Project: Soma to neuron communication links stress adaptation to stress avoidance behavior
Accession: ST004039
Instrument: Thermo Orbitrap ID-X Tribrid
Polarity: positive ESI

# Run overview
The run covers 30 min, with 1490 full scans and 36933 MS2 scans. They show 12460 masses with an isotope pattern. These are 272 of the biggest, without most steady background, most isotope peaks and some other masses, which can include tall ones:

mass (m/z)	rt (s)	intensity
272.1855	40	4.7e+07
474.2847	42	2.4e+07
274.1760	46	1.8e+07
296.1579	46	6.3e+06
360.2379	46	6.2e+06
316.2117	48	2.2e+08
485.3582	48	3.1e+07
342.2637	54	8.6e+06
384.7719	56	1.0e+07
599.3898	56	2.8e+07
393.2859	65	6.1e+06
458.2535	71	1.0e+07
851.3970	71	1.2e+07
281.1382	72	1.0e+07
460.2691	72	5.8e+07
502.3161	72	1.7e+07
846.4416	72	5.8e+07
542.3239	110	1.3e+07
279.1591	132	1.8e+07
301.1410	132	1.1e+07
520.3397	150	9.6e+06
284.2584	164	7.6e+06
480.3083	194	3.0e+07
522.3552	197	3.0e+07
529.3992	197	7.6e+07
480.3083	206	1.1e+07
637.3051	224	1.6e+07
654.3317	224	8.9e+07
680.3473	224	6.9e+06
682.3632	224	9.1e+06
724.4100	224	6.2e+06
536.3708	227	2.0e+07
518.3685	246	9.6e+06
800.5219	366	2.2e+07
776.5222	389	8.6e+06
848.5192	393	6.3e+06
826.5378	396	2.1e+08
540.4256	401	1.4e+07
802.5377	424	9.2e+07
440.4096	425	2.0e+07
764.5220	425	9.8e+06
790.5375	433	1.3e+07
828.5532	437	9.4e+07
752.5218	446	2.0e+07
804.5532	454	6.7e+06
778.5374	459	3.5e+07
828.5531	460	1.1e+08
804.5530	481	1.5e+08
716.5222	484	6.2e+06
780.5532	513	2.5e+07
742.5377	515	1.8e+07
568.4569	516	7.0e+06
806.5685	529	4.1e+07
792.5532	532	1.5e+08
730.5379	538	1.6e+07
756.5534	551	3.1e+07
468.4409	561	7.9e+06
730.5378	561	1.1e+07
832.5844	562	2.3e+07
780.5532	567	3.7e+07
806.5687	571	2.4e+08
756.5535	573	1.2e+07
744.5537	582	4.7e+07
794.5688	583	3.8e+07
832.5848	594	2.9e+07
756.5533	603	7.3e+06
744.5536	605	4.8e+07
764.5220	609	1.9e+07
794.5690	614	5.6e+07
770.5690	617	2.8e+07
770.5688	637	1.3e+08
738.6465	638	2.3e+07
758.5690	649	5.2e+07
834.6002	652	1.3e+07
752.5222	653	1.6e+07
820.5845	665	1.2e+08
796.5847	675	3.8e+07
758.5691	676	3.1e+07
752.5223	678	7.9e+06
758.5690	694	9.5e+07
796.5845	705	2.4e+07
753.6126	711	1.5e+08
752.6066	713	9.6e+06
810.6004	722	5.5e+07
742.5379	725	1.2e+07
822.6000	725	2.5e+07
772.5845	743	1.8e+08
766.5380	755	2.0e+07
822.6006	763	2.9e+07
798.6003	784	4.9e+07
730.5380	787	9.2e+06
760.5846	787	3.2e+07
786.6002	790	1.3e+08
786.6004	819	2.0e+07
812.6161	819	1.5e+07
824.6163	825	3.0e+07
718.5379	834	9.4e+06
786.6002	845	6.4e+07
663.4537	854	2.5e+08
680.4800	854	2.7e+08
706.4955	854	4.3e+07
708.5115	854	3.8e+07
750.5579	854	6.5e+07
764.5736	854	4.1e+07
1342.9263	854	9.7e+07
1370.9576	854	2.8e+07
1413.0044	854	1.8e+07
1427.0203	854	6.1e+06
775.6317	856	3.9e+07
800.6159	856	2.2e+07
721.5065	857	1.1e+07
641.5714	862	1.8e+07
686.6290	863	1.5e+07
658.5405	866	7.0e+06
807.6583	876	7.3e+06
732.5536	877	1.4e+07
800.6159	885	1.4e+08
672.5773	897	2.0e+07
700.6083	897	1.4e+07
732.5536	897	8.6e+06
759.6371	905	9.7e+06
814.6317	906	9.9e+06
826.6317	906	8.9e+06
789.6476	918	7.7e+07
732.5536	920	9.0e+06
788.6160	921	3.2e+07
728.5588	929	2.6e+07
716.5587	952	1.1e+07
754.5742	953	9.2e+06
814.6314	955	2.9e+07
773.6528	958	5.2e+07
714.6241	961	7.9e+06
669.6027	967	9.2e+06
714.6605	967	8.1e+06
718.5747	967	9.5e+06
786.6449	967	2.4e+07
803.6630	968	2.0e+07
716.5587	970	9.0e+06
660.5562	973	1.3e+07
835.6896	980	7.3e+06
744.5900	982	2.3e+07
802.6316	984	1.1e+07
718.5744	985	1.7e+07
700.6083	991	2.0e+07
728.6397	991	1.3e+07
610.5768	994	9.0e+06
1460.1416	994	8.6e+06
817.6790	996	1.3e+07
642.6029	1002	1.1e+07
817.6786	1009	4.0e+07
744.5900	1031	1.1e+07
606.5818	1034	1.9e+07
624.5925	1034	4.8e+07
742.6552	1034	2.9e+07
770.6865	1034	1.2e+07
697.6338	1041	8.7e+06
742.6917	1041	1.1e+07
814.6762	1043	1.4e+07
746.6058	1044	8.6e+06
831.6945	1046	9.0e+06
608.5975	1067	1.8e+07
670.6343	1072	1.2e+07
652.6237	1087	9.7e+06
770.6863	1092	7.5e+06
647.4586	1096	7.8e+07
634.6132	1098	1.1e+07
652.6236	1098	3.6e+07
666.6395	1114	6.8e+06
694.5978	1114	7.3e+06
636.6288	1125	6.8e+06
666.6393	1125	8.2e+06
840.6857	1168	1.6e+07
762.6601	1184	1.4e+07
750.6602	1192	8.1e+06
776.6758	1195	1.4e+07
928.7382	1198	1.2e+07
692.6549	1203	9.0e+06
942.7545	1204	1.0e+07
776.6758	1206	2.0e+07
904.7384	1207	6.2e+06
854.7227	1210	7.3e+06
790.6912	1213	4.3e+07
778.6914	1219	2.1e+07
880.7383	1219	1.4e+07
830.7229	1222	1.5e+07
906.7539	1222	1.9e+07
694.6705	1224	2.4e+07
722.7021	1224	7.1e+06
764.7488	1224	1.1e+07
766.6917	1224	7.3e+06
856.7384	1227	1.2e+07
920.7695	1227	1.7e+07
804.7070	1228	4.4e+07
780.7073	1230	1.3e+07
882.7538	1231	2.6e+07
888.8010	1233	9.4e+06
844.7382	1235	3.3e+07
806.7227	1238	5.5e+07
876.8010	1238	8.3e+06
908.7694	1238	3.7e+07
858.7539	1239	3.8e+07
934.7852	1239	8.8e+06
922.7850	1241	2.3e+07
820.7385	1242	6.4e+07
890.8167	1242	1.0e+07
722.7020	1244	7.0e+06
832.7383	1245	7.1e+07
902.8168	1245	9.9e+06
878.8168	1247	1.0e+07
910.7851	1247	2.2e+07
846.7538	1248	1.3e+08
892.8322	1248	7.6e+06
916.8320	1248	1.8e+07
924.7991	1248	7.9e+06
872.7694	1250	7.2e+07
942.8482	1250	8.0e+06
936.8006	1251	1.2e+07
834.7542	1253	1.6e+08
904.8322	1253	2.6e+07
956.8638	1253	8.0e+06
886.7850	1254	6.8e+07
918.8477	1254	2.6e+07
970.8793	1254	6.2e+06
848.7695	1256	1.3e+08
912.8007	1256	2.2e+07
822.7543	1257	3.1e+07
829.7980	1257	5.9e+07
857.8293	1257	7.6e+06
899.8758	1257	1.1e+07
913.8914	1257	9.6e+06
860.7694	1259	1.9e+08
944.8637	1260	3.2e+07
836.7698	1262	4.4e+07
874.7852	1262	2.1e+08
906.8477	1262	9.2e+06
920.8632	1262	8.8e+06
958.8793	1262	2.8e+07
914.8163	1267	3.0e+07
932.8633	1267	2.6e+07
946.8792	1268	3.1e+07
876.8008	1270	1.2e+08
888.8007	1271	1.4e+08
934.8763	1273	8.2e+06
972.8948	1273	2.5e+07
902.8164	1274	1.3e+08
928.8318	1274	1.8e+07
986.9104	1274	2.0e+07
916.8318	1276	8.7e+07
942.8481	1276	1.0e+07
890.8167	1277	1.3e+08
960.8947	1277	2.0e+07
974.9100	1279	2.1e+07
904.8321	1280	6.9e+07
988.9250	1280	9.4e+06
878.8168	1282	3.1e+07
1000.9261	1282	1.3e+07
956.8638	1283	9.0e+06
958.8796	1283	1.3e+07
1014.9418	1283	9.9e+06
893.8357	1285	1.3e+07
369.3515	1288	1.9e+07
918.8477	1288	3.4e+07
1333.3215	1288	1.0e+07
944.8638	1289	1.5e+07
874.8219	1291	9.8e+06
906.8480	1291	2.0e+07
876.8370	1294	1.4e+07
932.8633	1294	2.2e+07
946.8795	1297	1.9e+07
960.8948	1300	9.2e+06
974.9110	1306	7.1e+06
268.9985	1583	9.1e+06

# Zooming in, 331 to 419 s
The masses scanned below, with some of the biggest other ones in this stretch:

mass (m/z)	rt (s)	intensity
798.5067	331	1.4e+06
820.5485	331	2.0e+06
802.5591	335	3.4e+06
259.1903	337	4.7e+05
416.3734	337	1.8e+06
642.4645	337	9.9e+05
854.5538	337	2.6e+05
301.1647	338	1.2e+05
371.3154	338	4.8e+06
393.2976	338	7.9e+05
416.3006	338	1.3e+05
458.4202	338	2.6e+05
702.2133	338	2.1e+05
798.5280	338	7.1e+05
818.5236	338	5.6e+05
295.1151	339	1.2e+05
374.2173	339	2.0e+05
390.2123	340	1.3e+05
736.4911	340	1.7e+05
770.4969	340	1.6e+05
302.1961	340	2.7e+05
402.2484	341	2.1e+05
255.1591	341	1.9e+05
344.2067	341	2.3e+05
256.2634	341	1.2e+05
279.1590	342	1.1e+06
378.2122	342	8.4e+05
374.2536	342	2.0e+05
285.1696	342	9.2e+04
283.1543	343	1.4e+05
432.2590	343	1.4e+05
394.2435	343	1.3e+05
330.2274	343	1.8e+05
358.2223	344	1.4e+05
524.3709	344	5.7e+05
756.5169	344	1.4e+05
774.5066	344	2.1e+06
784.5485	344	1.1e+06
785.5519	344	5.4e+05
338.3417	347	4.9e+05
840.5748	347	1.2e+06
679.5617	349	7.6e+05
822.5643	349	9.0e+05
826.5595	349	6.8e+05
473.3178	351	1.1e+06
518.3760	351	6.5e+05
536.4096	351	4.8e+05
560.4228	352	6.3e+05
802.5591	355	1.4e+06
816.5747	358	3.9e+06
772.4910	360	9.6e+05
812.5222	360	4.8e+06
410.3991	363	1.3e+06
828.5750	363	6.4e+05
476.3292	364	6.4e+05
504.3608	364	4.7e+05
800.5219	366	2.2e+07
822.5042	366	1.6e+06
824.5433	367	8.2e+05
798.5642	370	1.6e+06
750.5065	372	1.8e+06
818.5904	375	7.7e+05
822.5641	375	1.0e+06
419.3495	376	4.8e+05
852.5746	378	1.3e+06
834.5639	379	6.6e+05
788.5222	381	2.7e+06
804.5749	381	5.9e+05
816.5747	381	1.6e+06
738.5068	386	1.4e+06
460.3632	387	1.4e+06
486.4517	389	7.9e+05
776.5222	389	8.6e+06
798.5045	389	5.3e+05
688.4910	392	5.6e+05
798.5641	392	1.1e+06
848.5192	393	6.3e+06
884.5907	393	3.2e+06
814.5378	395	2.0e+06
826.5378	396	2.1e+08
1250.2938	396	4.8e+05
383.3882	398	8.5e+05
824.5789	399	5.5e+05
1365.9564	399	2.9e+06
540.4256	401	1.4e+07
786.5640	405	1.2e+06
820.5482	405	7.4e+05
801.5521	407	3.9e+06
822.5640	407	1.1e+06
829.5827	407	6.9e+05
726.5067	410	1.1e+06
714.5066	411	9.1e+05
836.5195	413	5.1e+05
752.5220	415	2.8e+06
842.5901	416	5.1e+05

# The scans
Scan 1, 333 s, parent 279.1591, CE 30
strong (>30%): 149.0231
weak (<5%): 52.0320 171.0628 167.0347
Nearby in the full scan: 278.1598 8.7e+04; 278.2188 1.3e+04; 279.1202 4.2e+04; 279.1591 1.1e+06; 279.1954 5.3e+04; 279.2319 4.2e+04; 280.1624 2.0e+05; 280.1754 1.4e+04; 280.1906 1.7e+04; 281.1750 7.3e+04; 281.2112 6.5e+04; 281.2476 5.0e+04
Ion C16H23O4+, likely [M+H]+ of C16H22O4; structure open.
Possible structures for C16H22O4 [M+H]+ (probability): 26% Dibutyl phthalate, CCCCOC(=O)c1ccccc1C(=O)OCCCC; 7% Diisobutyl phthalate, CC(C)COC(=O)c1ccccc1C(=O)OCC(C)C; 4% Octyl hydrogen phthalate, CCCCCCCCOC(=O)c1ccccc1C(=O)O; 63% not listed
Peaks: 149.0231 C8H5O3+

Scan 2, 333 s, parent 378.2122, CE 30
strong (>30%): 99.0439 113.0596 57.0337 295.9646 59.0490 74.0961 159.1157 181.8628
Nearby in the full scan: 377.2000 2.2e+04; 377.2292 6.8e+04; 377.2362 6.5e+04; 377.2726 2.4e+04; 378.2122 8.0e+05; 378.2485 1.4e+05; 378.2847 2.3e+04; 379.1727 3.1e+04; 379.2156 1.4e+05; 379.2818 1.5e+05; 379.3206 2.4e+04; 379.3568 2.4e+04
The ion is C17H32NO8+. A better scan would help confirm this.
Peaks: 57.0337 C3H5O+; 59.0490 C3H7O+; 99.0439 C5H7O2+; 113.0596 C6H9O2+; 159.1157 C12H15+

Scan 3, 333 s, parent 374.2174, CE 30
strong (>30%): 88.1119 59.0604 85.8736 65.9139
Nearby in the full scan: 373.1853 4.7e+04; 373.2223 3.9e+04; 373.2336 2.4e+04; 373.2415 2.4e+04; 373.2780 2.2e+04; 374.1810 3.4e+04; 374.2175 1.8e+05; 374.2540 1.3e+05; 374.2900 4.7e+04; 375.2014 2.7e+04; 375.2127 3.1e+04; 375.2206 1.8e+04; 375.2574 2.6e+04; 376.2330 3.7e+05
Tentative composition C18H32NO7+. A better scan would help confirm this. Some main peaks are unassigned, so the spectrum may be mixed. The spectrum may be mixed.

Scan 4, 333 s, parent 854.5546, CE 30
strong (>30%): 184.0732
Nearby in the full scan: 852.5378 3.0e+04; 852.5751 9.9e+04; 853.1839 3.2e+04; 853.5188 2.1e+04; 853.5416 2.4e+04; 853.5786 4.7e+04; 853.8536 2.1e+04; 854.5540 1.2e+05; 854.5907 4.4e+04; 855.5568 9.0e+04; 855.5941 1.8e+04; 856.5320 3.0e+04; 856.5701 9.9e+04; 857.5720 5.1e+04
Tentative composition C46H81NO11P+.
Peaks: 184.0732 C5H15NO4P+

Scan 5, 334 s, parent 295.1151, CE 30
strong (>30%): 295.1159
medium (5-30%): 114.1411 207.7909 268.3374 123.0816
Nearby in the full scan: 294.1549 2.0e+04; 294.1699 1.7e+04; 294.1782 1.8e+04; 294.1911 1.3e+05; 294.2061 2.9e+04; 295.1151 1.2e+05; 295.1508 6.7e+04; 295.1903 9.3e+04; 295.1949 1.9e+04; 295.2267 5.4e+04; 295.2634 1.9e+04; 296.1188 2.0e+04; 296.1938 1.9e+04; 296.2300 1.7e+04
Tentative composition C13H20NaO6+. This ion alone may not settle the call. The spectrum may be mixed.

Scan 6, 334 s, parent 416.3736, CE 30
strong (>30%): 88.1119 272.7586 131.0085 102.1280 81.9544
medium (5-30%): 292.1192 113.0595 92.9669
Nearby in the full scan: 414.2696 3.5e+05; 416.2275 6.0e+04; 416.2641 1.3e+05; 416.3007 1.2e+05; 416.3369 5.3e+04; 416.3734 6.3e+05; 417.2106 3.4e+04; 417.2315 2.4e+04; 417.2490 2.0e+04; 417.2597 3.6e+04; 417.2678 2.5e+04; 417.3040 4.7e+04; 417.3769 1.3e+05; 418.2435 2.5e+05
Tentative composition C24H50NO4+.
Peaks: 113.0595 C6H9O2+

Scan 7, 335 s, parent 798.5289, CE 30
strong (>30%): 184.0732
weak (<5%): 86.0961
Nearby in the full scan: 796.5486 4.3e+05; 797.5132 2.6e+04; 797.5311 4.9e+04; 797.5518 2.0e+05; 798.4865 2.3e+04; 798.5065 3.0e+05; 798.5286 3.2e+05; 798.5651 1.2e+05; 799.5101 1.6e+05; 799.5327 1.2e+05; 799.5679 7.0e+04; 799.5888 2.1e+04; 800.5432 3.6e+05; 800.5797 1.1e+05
Ion C43H77NO10P+, likely [M+H]+ of C43H76NO10P; structure open. Likely class: Glycerophospholipids. The spectrum may be mixed.
Possible structures for C43H76NO10P [M+H]+ (probability): 15% CCCCCCCCCCCCCCC(=O)OCC(COP(=O)([O-])OCC[N+](C)(C)C)OC(=O)CCCC=CCC1C=CC(=O)C1C=CC(O)CCCCC; 7% CCCCCCCCCCCCCCC(=O)OC(COC(=O)CCCC=CCC1C=CC(=O)C1C=CC(O)CCCCC)COP(=O)([O-])OCC[N+](C)(C)C; 78% not listed
Peaks: 184.0732 C5H15NO4P+

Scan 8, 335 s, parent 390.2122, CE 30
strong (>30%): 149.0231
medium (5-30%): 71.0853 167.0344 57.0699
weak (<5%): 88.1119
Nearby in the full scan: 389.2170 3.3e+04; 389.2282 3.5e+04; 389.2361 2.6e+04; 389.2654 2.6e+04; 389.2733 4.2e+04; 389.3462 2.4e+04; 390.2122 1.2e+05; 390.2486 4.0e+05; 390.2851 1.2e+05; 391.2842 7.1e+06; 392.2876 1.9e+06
Tentative composition C18H32NO8+. This spectrum alone may not be enough to confirm it. The spectrum may be mixed.
Peaks: 57.0699 C4H9+; 71.0853 C5H11+; 149.0231 C8H5O3+; 167.0344 C8H7O4+

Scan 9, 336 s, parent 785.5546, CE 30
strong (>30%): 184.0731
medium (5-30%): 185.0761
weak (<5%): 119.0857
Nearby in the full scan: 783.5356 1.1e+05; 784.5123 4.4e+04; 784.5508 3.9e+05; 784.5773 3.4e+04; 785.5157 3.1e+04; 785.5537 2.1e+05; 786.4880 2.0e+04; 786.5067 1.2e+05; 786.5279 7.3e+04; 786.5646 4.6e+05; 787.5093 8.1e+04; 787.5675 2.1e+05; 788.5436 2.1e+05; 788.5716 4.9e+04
Tentative composition C43H79NO9P+.

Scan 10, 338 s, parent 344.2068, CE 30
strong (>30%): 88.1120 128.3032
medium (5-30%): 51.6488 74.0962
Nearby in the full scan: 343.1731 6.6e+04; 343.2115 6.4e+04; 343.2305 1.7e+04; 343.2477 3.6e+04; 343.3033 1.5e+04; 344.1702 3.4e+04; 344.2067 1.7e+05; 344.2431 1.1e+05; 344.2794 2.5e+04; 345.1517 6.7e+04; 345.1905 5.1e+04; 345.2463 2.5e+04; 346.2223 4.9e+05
Tentative composition C17H30NO6+. A better scan would help confirm this. The spectrum may be mixed.
Peaks: 74.0962 C4H12N+; 88.1120 C5H14N+

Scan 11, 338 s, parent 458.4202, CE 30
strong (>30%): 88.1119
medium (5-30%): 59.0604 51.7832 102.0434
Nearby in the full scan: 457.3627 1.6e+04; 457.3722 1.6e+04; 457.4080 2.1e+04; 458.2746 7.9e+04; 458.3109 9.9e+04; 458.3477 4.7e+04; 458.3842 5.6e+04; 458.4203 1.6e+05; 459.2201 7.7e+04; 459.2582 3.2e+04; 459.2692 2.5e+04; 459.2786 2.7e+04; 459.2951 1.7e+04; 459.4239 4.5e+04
Tentative composition C27H56NO4+. A better scan would help confirm this. The spectrum may be mixed.
Peaks: 88.1119 C5H14N+

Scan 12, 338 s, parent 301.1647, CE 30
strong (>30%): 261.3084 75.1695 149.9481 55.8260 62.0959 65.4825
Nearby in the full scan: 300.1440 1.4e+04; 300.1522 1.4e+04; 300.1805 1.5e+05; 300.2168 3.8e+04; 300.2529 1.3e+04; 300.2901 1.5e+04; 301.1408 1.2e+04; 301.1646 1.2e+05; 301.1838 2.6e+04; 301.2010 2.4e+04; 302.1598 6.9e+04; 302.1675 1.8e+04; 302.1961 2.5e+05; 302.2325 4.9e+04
Tentative composition C15H25O6+. This ion alone may not settle the call. Some main peaks are unassigned, so the spectrum may be mixed.

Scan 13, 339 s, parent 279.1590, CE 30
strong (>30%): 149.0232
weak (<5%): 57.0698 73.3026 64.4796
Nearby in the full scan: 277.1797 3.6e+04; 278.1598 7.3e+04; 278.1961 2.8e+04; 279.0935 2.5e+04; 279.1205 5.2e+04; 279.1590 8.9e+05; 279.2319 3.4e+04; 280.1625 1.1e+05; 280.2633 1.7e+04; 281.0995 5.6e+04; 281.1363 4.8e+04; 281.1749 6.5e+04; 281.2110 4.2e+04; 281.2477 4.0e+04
Ion C16H23O4+, likely [M+H]+ of C16H22O4; structure open. A better scan would help confirm this.
Possible structures for C16H22O4 [M+H]+ (probability): 26% Dibutyl phthalate, CCCCOC(=O)c1ccccc1C(=O)OCCCC; 9% Diisobutyl phthalate, CC(C)COC(=O)c1ccccc1C(=O)OCC(C)C; 65% not listed
Peaks: 57.0698 C4H9+; 149.0232 C8H5O3+

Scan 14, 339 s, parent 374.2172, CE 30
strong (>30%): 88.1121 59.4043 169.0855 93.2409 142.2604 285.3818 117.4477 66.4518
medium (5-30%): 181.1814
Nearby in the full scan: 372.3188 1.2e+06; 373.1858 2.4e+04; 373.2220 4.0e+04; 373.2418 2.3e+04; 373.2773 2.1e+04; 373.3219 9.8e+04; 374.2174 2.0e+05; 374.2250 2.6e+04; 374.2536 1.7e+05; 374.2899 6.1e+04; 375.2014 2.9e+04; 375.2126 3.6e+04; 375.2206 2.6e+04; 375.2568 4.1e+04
Tentative composition C18H32NO7+. A better scan would help confirm this. Some main peaks are unassigned, so the spectrum may be mixed. The spectrum may be mixed.

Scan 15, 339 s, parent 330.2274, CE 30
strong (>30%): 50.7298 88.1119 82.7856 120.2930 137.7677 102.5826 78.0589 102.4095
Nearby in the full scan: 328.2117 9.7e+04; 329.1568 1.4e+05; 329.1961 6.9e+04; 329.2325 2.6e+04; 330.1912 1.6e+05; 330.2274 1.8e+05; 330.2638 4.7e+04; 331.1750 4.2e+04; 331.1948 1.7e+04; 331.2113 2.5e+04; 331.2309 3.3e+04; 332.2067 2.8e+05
The ion is C17H32NO5+. A better scan would help confirm this. Some main peaks are unassigned, so the spectrum may be mixed. The spectrum may be mixed.

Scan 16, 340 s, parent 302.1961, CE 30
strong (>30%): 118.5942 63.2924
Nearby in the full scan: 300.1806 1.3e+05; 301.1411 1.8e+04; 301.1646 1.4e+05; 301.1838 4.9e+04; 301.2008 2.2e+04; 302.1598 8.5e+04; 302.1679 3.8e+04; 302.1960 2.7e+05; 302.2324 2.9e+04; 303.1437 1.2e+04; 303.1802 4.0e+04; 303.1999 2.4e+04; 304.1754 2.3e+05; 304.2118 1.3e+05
The ion is C15H28NO5+. A better scan would help confirm this. Some main peaks are unassigned, so the spectrum may be mixed.

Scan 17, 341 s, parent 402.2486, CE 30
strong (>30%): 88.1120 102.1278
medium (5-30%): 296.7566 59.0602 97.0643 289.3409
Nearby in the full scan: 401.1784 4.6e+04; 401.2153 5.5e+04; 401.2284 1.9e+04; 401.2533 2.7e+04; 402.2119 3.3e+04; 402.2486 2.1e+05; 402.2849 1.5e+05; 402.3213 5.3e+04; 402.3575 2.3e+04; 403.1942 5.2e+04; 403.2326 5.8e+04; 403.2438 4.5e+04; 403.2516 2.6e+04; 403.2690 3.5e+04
Tentative composition C20H36NO7+. A better scan would help confirm this. The spectrum may be mixed.
Peaks: 88.1120 C5H14N+; 97.0643 C6H9O+; 102.1278 C6H16N+

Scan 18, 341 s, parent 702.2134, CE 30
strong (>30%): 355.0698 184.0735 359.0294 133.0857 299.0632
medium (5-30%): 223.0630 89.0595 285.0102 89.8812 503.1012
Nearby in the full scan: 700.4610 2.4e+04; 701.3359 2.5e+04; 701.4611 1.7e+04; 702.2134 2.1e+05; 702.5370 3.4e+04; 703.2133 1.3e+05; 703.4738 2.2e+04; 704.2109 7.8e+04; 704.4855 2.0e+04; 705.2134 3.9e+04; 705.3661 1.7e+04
Reads as siloxane background ion. A better scan would help confirm this.

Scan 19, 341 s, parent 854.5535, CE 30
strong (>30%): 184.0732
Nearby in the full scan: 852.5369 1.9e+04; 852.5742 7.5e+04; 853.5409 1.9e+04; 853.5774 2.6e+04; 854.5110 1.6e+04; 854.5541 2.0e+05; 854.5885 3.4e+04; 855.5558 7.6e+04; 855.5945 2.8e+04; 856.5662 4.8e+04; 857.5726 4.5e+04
Tentative composition C46H81NO11P+.
Peaks: 184.0732 C5H15NO4P+

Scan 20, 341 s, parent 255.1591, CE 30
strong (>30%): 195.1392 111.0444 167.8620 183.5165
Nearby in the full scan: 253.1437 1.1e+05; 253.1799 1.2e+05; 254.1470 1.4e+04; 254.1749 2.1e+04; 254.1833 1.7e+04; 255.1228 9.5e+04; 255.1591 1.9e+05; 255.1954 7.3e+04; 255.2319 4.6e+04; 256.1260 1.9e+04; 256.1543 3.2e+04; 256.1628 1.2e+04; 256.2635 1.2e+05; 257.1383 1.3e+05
Tentative composition C14H23O4+. A better scan would help confirm this. The spectrum may be mixed.

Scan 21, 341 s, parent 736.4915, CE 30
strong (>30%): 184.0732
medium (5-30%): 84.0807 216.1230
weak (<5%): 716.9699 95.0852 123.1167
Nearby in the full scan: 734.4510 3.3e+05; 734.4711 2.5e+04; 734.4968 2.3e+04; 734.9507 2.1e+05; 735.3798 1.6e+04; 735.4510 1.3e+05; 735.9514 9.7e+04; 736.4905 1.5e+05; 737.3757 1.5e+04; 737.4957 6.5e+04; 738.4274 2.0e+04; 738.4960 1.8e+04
Tentative composition C41H71NO8P+. Likely class: Glycerophospholipids.
Peaks: 84.0807 C5H10N+; 95.0852 C7H11+; 184.0732 C5H15NO4P+; 216.1230 C10H18NO4+

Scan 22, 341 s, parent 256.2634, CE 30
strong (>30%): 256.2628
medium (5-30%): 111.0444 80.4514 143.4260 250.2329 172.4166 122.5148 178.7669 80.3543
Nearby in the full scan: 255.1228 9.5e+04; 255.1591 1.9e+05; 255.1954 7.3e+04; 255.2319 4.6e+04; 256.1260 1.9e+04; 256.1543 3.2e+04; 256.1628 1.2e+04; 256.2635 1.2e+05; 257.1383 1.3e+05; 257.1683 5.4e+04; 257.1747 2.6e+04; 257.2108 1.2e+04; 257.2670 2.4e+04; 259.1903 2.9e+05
Tentative composition C16H34NO+. May be an in-source fragment. Some main peaks are unassigned, so the spectrum may be mixed.

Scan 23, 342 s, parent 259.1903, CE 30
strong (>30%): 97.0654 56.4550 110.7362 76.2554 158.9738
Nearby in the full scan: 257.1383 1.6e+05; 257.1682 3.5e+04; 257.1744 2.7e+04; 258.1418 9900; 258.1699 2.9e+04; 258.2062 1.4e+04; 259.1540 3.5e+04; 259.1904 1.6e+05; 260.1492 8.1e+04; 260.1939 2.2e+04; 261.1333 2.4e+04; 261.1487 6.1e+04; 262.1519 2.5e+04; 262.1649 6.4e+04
The ion is C14H27O4+. A better scan would help confirm this. Some main peaks are unassigned, so the spectrum may be mixed.

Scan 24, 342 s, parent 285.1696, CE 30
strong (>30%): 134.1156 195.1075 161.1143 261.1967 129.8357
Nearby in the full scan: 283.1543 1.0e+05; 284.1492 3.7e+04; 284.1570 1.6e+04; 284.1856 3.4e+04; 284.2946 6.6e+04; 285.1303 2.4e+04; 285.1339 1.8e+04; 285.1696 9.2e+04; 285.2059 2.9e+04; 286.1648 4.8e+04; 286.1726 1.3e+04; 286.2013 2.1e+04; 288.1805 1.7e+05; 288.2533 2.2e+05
Tentative composition C15H25O5+. This ion alone may not settle the call. Some main peaks are unassigned, so the spectrum may be mixed.

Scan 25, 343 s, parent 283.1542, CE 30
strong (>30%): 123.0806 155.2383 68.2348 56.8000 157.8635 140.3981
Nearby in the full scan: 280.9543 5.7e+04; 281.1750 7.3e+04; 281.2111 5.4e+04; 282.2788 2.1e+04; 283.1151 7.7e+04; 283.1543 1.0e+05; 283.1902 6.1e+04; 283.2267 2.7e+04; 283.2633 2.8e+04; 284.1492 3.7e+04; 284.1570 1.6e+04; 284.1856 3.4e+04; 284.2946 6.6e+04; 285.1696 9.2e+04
The ion is C15H23O5+. May be an in-source fragment. Some main peaks are unassigned, so the spectrum may be mixed. The spectrum may be mixed.

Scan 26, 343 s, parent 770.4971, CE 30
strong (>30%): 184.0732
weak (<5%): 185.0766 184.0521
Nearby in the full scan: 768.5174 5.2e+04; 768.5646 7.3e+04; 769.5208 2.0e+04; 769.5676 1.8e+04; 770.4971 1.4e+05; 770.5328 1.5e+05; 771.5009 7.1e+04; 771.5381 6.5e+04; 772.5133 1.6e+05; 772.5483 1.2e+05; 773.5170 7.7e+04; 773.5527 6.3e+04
Tentatively the lipid PS 35:4 (C41H72NO10P, [M+H]+). The spectrum may be mixed.
Peaks: 184.0732 C5H15NO4P+

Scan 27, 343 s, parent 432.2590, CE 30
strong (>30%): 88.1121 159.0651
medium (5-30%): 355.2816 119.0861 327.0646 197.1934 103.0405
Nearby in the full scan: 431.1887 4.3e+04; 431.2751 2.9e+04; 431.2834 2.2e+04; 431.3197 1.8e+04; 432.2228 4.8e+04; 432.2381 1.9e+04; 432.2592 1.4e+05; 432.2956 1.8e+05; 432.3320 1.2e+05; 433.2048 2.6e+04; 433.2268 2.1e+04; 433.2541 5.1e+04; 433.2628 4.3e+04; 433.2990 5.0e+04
Low-mass fragments fit 159.0651 C7H11O4+, 88.1121 C5H14N+. The spectrum may be mixed.

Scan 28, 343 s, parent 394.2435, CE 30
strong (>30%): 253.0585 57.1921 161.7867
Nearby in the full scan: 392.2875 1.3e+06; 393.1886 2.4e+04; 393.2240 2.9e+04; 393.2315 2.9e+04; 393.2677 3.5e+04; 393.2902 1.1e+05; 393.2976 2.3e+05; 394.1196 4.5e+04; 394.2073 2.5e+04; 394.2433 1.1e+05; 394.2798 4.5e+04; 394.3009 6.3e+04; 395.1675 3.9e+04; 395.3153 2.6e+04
Tentative composition C18H36NO8+. A better scan would help confirm this. Some main peaks are unassigned, so the spectrum may be mixed. The spectrum may be mixed.

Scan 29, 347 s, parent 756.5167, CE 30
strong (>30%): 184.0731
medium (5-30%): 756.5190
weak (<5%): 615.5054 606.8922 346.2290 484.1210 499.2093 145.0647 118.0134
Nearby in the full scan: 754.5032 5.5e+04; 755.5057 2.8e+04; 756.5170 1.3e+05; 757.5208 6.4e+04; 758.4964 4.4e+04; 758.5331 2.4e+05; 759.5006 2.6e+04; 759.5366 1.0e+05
Tentatively the lipid PS 35:2 (C41H76NO10P, [M+H-H2O]+).
Peaks: 184.0731 C5H15NO4P+; 756.5190 precursor

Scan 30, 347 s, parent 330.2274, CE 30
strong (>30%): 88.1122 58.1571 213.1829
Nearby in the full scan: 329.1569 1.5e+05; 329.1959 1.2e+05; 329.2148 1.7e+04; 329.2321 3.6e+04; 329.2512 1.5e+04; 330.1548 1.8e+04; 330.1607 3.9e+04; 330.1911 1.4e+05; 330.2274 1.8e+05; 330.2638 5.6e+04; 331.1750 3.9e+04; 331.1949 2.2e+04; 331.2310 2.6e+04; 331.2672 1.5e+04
Tentative composition C17H32NO5+. A better scan would help confirm this. The spectrum may be mixed.

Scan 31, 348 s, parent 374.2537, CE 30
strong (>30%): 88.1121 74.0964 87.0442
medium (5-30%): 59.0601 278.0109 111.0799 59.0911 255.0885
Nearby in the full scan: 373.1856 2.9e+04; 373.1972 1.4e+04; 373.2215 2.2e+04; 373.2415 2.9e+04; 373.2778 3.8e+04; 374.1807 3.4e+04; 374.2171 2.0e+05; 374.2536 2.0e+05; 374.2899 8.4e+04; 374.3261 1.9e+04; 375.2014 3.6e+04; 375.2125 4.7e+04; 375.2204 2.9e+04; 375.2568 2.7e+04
Tentative composition C19H36NO6+. A better scan would help confirm this. The spectrum may be mixed.
Peaks: 74.0964 C4H12N+; 87.0442 C4H7O2+; 88.1121 C5H14N+; 111.0799 C7H11O+

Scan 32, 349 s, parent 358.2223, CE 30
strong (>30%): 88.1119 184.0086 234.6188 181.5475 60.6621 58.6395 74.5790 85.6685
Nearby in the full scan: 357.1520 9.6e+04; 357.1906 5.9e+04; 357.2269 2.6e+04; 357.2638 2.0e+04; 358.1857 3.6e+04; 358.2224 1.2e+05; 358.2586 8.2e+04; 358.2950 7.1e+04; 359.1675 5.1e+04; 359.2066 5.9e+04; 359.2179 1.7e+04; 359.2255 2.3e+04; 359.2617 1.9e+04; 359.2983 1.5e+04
Tentative composition C18H32NO6+. A better scan would help confirm this. Some main peaks are unassigned, so the spectrum may be mixed. The spectrum may be mixed.

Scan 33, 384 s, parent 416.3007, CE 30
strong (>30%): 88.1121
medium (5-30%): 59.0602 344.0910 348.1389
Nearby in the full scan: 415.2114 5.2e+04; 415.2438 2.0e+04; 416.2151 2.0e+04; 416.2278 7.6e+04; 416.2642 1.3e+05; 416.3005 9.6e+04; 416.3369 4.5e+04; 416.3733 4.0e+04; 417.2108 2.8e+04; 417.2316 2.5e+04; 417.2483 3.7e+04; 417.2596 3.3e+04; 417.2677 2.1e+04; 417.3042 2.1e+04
Tentative composition C22H42NO6+. A better scan would help confirm this. The spectrum may be mixed.
Peaks: 88.1121 C5H14N+

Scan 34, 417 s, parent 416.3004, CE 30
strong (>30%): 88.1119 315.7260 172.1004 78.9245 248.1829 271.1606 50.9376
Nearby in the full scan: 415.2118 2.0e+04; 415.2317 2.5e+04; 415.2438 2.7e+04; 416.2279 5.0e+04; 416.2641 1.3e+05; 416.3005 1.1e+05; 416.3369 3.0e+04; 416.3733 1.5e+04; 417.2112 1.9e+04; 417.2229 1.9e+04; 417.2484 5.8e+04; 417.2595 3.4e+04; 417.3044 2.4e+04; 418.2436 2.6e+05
Tentative composition C22H42NO6+. A better scan would help confirm this. Some main peaks are unassigned, so the spectrum may be mixed. The spectrum may be mixed.

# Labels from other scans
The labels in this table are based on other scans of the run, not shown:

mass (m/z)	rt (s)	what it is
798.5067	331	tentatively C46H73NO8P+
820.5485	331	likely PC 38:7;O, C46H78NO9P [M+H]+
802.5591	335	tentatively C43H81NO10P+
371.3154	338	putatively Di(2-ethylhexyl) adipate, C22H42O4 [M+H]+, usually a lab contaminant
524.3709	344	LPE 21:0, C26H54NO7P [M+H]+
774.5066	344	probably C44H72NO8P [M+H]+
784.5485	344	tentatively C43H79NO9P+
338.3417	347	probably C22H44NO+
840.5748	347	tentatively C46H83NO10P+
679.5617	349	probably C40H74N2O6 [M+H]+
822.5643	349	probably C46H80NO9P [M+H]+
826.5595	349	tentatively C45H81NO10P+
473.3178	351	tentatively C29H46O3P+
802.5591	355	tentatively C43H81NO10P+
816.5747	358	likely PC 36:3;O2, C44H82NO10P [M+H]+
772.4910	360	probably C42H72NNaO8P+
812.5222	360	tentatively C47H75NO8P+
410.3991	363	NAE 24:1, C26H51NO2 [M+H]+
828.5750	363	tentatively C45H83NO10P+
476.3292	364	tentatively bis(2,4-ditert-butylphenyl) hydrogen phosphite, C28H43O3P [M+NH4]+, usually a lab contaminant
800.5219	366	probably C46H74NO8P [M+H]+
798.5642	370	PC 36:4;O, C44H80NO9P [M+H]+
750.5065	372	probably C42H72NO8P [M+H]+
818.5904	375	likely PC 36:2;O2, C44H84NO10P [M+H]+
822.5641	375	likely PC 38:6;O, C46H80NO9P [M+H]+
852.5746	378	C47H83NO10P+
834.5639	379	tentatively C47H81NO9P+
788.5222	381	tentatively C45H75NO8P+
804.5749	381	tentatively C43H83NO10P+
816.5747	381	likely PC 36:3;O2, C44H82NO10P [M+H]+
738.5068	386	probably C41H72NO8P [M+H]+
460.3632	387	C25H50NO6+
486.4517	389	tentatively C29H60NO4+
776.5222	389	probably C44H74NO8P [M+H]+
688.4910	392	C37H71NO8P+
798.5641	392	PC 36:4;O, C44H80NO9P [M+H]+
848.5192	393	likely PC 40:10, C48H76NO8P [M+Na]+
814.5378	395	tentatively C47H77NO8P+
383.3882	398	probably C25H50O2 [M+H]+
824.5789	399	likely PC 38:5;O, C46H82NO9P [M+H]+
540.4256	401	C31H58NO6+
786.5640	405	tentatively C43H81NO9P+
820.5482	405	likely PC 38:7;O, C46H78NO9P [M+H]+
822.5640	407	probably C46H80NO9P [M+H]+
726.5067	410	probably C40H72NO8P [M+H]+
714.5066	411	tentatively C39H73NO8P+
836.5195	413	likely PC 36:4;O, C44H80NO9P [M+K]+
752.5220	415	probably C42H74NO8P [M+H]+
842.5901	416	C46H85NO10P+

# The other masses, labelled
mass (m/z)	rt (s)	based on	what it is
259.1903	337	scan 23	probably C14H27O4+ (the spectrum may be mixed)
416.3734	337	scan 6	tentatively C24H50NO4+
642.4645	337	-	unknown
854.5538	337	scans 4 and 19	tentatively C46H81NO11P+
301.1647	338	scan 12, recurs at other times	tentatively C15H25O6+ (the spectrum may be mixed) (perhaps background, or a peak's tail)
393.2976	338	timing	probably [M+Na]+ of the molecule that gives 371.3154 (putatively Di(2-ethylhexyl) adipate), usually a lab contaminant
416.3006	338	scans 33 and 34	tentatively C22H42NO6+ (the spectrum may be mixed)
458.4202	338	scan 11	tentatively C27H56NO4+ (the spectrum may be mixed)
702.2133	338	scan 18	probably a siloxane background ion
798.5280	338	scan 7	probably C43H76NO10P [M+H]+ (the spectrum may be mixed)
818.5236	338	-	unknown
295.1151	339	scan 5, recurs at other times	tentatively C13H20NaO6+ (the spectrum may be mixed) (perhaps background, or a peak's tail)
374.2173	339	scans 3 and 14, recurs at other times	tentatively C18H32NO7+ (the spectrum may be mixed) (perhaps background, or a peak's tail)
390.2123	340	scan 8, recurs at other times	tentatively C18H32NO8+ (the spectrum may be mixed) (perhaps background, or a peak's tail)
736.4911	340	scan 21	tentatively C41H71NO8P+
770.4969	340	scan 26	tentatively PS 35:4, C41H72NO10P [M+H]+ (the spectrum may be mixed)
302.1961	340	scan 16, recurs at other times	probably C15H28NO5+ (the spectrum may be mixed) (perhaps background, or a peak's tail)
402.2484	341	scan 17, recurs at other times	tentatively C20H36NO7+ (the spectrum may be mixed) (perhaps background, or a peak's tail)
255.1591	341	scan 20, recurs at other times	tentatively C14H23O4+ (the spectrum may be mixed) (perhaps background, or a peak's tail)
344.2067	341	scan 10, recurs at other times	tentatively C17H30NO6+ (the spectrum may be mixed) (perhaps background, or a peak's tail)
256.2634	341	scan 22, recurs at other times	tentatively C16H34NO+ (the spectrum may be mixed) (perhaps background, or a peak's tail)
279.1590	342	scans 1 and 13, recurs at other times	probably C16H22O4 [M+H]+ (perhaps background, or a peak's tail)
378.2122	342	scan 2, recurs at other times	probably C17H32NO8+ (perhaps background, or a peak's tail)
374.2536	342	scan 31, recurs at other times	tentatively C19H36NO6+ (the spectrum may be mixed) (perhaps background, or a peak's tail)
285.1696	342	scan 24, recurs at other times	tentatively C15H25O5+ (the spectrum may be mixed) (perhaps background, or a peak's tail)
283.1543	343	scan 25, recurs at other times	probably C15H23O5+ (the spectrum may be mixed) (perhaps background, or a peak's tail)
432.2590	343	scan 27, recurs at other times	unknown (perhaps background, or a peak's tail)
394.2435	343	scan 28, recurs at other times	tentatively C18H36NO8+ (the spectrum may be mixed) (perhaps background, or a peak's tail)
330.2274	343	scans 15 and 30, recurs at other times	probably C17H32NO5+ (the spectrum may be mixed) (perhaps background, or a peak's tail)
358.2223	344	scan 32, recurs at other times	tentatively C18H32NO6+ (the spectrum may be mixed) (perhaps background, or a peak's tail)
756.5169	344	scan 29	tentatively PS 35:2, C41H76NO10P [M+H-H2O]+
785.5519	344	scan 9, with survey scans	probably an isotope peak of 784.5485
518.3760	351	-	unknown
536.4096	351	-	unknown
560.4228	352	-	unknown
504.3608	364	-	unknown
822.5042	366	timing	probably [M+Na]+ of the molecule that gives 800.5219 (C46H74NO8P)
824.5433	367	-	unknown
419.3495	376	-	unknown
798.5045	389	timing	probably [M+Na]+ of the molecule that gives 776.5222 (C44H74NO8P)
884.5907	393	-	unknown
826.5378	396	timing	probably [M+H]+ of the molecule that gives 848.5192 (likely PC 40:10)
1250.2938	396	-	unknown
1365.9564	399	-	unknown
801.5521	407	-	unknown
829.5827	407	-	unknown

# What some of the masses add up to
- At 338 s, 2 masses probably come from one molecule, putatively Di(2-ethylhexyl) adipate (C22H42O4), usually a lab contaminant: 371.3154 [M+H]+ and 393.2976 [M+Na]+.
- At 366 s, 2 masses probably come from one molecule, C46H74NO8P: 800.5219 [M+H]+ and 822.5042 [M+Na]+.
- At 389 s, 2 masses probably come from one molecule, C44H74NO8P: 776.5222 [M+H]+ and 798.5045 [M+Na]+.
- At 393 s, 2 masses probably come from one molecule, likely PC 40:10 (C48H76NO8P): 848.5192 [M+Na]+ and 826.5378 [M+H]+.